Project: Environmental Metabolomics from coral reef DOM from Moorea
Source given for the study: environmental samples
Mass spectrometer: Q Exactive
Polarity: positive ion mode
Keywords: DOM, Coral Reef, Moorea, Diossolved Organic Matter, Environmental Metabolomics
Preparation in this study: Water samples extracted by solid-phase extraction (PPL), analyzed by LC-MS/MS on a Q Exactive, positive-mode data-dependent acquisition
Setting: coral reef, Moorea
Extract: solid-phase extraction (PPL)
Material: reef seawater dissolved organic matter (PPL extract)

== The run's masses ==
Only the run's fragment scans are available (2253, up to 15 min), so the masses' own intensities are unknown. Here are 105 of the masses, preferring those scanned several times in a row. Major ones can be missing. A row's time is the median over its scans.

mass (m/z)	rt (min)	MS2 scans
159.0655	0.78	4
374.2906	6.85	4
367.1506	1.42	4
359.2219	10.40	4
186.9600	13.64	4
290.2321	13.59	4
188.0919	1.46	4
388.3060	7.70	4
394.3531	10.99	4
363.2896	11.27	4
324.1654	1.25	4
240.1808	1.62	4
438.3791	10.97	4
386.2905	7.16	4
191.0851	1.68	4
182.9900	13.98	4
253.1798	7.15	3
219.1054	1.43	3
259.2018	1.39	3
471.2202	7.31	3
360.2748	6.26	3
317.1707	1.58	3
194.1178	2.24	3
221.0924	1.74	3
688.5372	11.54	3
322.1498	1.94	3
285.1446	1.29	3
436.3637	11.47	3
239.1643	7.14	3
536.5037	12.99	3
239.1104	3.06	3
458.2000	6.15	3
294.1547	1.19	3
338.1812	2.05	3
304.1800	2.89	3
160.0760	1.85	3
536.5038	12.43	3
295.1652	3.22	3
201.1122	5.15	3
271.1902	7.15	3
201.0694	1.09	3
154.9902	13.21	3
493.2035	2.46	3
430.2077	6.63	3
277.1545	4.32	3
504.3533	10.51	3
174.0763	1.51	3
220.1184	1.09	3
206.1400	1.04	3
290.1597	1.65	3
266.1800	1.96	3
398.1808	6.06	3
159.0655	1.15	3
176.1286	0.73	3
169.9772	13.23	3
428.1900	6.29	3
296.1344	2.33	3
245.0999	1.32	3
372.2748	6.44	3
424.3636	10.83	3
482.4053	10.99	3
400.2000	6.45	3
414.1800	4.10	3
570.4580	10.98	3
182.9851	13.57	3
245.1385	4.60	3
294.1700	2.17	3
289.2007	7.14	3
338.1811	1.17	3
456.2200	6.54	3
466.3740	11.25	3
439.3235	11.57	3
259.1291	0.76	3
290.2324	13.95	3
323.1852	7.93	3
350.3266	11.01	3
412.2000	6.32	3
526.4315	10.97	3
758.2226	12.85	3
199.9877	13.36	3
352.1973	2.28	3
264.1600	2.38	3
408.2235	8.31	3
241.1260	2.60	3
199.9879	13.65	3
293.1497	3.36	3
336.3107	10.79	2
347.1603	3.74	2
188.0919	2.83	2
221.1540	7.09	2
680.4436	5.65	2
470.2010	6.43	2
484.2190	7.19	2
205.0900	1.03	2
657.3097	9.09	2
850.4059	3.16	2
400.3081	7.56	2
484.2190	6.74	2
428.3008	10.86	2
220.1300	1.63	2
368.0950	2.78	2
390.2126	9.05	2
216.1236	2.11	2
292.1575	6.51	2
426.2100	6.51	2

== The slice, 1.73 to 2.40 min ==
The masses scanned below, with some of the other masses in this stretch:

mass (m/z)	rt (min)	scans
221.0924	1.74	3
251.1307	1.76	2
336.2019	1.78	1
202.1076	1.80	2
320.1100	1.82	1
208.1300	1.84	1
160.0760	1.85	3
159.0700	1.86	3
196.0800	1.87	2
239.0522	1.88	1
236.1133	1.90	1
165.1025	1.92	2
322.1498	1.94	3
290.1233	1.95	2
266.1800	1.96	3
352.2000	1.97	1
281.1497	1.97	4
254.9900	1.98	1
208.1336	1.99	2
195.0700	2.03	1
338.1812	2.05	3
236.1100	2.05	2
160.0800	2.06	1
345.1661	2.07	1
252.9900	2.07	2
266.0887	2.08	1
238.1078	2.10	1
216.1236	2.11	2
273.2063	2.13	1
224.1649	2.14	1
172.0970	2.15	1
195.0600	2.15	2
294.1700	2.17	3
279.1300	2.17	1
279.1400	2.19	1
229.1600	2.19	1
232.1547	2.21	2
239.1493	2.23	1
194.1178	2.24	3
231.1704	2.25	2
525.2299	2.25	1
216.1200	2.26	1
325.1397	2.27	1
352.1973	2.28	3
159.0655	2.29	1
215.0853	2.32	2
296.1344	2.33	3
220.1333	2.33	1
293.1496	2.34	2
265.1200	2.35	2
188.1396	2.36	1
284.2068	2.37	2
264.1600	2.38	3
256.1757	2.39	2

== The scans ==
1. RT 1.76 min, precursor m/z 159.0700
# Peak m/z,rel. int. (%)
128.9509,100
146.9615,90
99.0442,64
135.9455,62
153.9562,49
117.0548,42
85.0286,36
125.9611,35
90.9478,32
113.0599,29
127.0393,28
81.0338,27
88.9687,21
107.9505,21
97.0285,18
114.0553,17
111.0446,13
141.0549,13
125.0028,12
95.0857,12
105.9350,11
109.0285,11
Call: Reads as inorganic or metal-containing ion. This scan alone may not settle the call.

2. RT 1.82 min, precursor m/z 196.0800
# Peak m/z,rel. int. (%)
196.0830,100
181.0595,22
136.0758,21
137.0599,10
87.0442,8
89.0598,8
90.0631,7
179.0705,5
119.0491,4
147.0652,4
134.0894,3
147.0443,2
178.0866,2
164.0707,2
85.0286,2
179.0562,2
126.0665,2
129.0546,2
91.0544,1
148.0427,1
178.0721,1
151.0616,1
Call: C7H10N5O2+; most likely C7H9N5O2 as [M+H]+. No structure assigned.

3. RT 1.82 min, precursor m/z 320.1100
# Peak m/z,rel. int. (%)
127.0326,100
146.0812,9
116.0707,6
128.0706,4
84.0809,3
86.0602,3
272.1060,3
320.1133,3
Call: Tentative formulas, best first: C12H22N3O3S2+, score 0.78. The first would be C12H21N3O3S2 as [M+H]+. Low-mass fragments fit 146.0812 C6H12NO3+, 116.0707 C5H10NO2+.

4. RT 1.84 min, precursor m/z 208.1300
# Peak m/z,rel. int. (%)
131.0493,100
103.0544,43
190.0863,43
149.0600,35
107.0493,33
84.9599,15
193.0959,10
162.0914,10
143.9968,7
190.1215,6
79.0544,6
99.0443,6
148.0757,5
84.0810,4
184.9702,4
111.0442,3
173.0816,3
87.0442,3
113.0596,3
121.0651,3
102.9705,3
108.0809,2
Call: Low-mass fragments fit 99.0443 C5H7O2+.

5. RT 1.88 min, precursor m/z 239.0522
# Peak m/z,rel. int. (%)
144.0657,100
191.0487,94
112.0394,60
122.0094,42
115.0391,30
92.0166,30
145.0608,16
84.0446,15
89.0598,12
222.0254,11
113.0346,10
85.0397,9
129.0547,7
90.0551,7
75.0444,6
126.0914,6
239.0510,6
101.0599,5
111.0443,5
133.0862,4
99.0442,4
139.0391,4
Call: C7H15N2O3S2+; most likely C7H14N2O3S2 as [M+H]+. No structure assigned. Class: Carboxylic acids and derivatives.
Chance of each structure for C7H14N2O3S2 [M+H]+: CSSCC(N)C(=O)NC(C)C(=O)O (in silico), p=8% | COC(=O)CNC(=O)C(N)CSSC (in silico), p=4% | none of these, p=88%

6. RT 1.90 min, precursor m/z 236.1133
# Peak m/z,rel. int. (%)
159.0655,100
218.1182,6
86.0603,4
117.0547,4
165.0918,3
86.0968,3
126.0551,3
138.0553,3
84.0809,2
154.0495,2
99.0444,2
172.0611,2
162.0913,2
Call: [M+NH4]+ of C9H14O6, probably triacetin, CC(=O)OCC(COC(C)=O)OC(C)=O.
Chance of each structure for C9H14O6 [M+NH4]+: triacetin, CC(=O)OCC(COC(C)=O)OC(C)=O, p=79% | 1,1-diacetyloxypropan-2-yl acetate, CC(=O)OC(C)C(OC(C)=O)OC(C)=O, p=4% | none of these, p=17%

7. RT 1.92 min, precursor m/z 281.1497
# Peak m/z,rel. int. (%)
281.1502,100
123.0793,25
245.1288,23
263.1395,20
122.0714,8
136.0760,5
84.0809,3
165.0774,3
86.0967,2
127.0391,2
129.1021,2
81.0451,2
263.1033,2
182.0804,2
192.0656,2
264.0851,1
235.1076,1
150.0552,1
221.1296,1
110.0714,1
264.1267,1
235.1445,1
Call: Composition C14H21N2O4+; not identified further.

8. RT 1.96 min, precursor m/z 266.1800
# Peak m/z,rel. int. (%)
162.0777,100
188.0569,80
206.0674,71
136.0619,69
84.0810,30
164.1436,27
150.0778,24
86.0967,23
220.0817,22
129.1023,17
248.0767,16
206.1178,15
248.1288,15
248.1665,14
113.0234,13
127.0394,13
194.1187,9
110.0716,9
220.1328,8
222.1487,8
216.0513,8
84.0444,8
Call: Low-mass fragments fit 86.0967 C5H12N+. Often a marker: 86.0967 (leucine or isoleucine immonium); isomers are possible.

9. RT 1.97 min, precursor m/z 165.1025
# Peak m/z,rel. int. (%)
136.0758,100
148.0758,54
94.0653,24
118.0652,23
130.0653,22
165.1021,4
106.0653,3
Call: [M+H]+ of C9H12N2O, probably Kynuramine, NCCC(=O)c1ccccc1N.
Chance of each structure for C9H12N2O [M+H]+: Kynuramine, NCCC(=O)c1ccccc1N, p=80% | none of these, p=20%

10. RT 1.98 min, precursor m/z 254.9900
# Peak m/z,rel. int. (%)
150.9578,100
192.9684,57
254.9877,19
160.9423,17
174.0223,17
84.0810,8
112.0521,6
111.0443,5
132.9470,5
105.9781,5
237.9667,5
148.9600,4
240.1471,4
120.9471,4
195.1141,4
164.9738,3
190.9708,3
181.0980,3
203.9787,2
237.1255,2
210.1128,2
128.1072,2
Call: Unassigned.

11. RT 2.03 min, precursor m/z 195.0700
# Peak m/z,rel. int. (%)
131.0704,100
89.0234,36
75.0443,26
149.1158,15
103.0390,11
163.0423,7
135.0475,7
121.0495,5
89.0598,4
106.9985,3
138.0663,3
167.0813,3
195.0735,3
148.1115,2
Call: Low-mass fragments fit 131.0704 C6H11O3+, 103.0390 C4H7O3+, 89.0234 C3H5O3+, 75.0443 C3H7O2+.

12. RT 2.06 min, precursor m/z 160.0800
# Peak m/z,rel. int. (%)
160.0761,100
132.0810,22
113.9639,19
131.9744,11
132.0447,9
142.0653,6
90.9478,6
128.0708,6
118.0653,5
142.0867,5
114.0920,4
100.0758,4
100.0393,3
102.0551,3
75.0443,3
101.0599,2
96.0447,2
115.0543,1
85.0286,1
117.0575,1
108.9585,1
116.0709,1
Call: Low-mass fragments fit 114.0920 C6H12NO+, 100.0758 C5H10NO+.

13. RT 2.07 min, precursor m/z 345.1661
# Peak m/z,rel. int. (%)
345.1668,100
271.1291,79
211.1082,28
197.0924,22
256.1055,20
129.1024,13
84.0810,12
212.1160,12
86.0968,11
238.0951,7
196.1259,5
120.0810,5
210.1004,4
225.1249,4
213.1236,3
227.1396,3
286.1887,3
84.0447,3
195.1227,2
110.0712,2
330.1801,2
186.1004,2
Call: C15H25N2O7+; most likely C15H24N2O7 as [M+H]+. No structure assigned. Class: Carboxylic acids and derivatives.

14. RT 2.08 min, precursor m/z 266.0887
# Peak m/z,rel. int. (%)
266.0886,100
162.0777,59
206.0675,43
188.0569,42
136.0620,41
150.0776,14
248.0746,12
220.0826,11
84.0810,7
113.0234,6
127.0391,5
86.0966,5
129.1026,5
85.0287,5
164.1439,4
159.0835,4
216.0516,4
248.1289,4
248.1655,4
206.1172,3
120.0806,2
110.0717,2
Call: C10H12N5O4+; most likely C10H11N5O4 as [M+H]+. No structure assigned. Class: Carboxylic acids and derivatives.

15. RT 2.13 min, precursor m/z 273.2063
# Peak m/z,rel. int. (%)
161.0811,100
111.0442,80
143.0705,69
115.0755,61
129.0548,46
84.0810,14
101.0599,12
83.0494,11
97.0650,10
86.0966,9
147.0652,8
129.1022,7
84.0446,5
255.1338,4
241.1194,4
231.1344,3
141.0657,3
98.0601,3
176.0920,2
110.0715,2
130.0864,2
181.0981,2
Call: Low-mass fragments fit 161.0811 C7H13O4+, 143.0705 C7H11O3+, 129.0548 C6H9O3+, 115.0755 C6H11O2+, 84.0810 C5H10N+.

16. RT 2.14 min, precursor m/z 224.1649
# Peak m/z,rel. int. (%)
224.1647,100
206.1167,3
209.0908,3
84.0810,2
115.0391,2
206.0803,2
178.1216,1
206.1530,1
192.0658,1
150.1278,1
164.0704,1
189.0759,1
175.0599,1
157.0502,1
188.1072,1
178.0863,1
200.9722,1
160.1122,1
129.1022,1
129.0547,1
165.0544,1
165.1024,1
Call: Ion formula probably C13H22NO2+. This scan alone may not settle the call.

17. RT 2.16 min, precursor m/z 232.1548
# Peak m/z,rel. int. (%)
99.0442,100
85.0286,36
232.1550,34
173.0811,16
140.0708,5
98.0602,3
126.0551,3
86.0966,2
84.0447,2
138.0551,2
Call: Composition C11H22NO4+; not identified further. This scan alone may not settle the call.

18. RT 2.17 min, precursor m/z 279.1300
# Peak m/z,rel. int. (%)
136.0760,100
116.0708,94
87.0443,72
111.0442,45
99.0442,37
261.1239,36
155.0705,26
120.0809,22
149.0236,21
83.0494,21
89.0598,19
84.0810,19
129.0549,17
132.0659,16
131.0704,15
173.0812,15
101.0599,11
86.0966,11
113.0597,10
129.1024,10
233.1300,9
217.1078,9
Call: Tentative formulas, best first: C9H19N4O6+, score 0.47. Low-mass fragments fit 136.0760 C8H10NO+, 116.0708 C5H10NO2+, 111.0442 C6H7O2+, 99.0442 C5H7O2+, 87.0443 C4H7O2+. Often a marker: 136.0760 (tyrosine immonium); isomers are possible.

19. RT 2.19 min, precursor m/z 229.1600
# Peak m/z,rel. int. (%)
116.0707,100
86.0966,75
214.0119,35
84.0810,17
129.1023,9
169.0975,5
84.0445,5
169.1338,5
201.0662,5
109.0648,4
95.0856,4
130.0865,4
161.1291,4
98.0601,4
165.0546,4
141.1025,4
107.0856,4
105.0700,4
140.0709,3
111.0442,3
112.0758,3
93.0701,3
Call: Not annotated.

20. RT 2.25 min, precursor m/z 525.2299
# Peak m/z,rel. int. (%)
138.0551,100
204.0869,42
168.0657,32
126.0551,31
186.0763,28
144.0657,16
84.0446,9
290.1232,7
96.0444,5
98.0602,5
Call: C21H37N2O13+; most likely C21H36N2O13 as [M+H]+. No structure assigned. Class: Organooxygen compounds.

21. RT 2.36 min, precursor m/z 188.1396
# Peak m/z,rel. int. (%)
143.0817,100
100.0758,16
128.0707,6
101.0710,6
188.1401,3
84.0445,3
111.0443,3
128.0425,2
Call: Composition C8H18N3O2+; not identified further.

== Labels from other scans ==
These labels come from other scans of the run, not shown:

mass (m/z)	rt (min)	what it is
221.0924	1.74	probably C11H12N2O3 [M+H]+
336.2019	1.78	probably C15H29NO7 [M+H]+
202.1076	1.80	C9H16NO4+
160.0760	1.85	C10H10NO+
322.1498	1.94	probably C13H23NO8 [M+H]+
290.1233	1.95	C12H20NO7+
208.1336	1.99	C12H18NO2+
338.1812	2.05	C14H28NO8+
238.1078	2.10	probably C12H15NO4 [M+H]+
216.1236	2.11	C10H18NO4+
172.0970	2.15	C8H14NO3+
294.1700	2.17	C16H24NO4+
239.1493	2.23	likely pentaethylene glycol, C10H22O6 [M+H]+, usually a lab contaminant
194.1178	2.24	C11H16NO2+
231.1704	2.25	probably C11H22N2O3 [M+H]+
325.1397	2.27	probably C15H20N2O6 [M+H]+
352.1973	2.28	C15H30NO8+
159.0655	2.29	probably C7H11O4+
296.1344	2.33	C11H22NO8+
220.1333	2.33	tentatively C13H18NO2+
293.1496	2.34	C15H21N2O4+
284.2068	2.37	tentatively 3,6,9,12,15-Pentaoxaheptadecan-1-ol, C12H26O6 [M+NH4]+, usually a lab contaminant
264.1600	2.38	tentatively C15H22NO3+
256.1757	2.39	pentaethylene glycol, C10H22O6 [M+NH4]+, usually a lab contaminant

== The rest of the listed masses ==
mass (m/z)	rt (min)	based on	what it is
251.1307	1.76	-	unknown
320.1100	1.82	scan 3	unknown
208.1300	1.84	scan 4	unknown
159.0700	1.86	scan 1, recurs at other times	probably an inorganic or metal-containing ion (perhaps background, or a peak's tail)
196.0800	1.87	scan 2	probably C7H9N5O2 [M+H]+
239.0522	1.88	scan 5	probably C7H14N2O3S2 [M+H]+
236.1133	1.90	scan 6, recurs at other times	likely triacetin, C9H14O6 [M+NH4]+ (perhaps background, or a peak's tail)
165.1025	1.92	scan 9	likely Kynuramine, C9H12N2O [M+H]+
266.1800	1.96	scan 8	unknown
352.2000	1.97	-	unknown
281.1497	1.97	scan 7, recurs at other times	C14H21N2O4+ (perhaps background, or a peak's tail)
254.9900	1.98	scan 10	unknown
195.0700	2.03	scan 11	unknown
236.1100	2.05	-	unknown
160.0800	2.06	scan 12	unknown
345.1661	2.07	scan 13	probably C15H24N2O7 [M+H]+
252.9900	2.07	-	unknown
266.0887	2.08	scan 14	probably C10H11N5O4 [M+H]+
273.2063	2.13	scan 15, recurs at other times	unknown (perhaps background, or a peak's tail)
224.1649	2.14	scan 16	tentatively C13H22NO2+
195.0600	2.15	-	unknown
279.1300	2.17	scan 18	unknown
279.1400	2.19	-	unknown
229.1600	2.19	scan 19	unknown
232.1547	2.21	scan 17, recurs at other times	probably C11H22NO4+ (perhaps background, or a peak's tail)
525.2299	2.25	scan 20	probably C21H36N2O13 [M+H]+
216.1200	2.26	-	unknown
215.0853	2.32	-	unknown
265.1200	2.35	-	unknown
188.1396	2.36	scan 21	C8H18N3O2+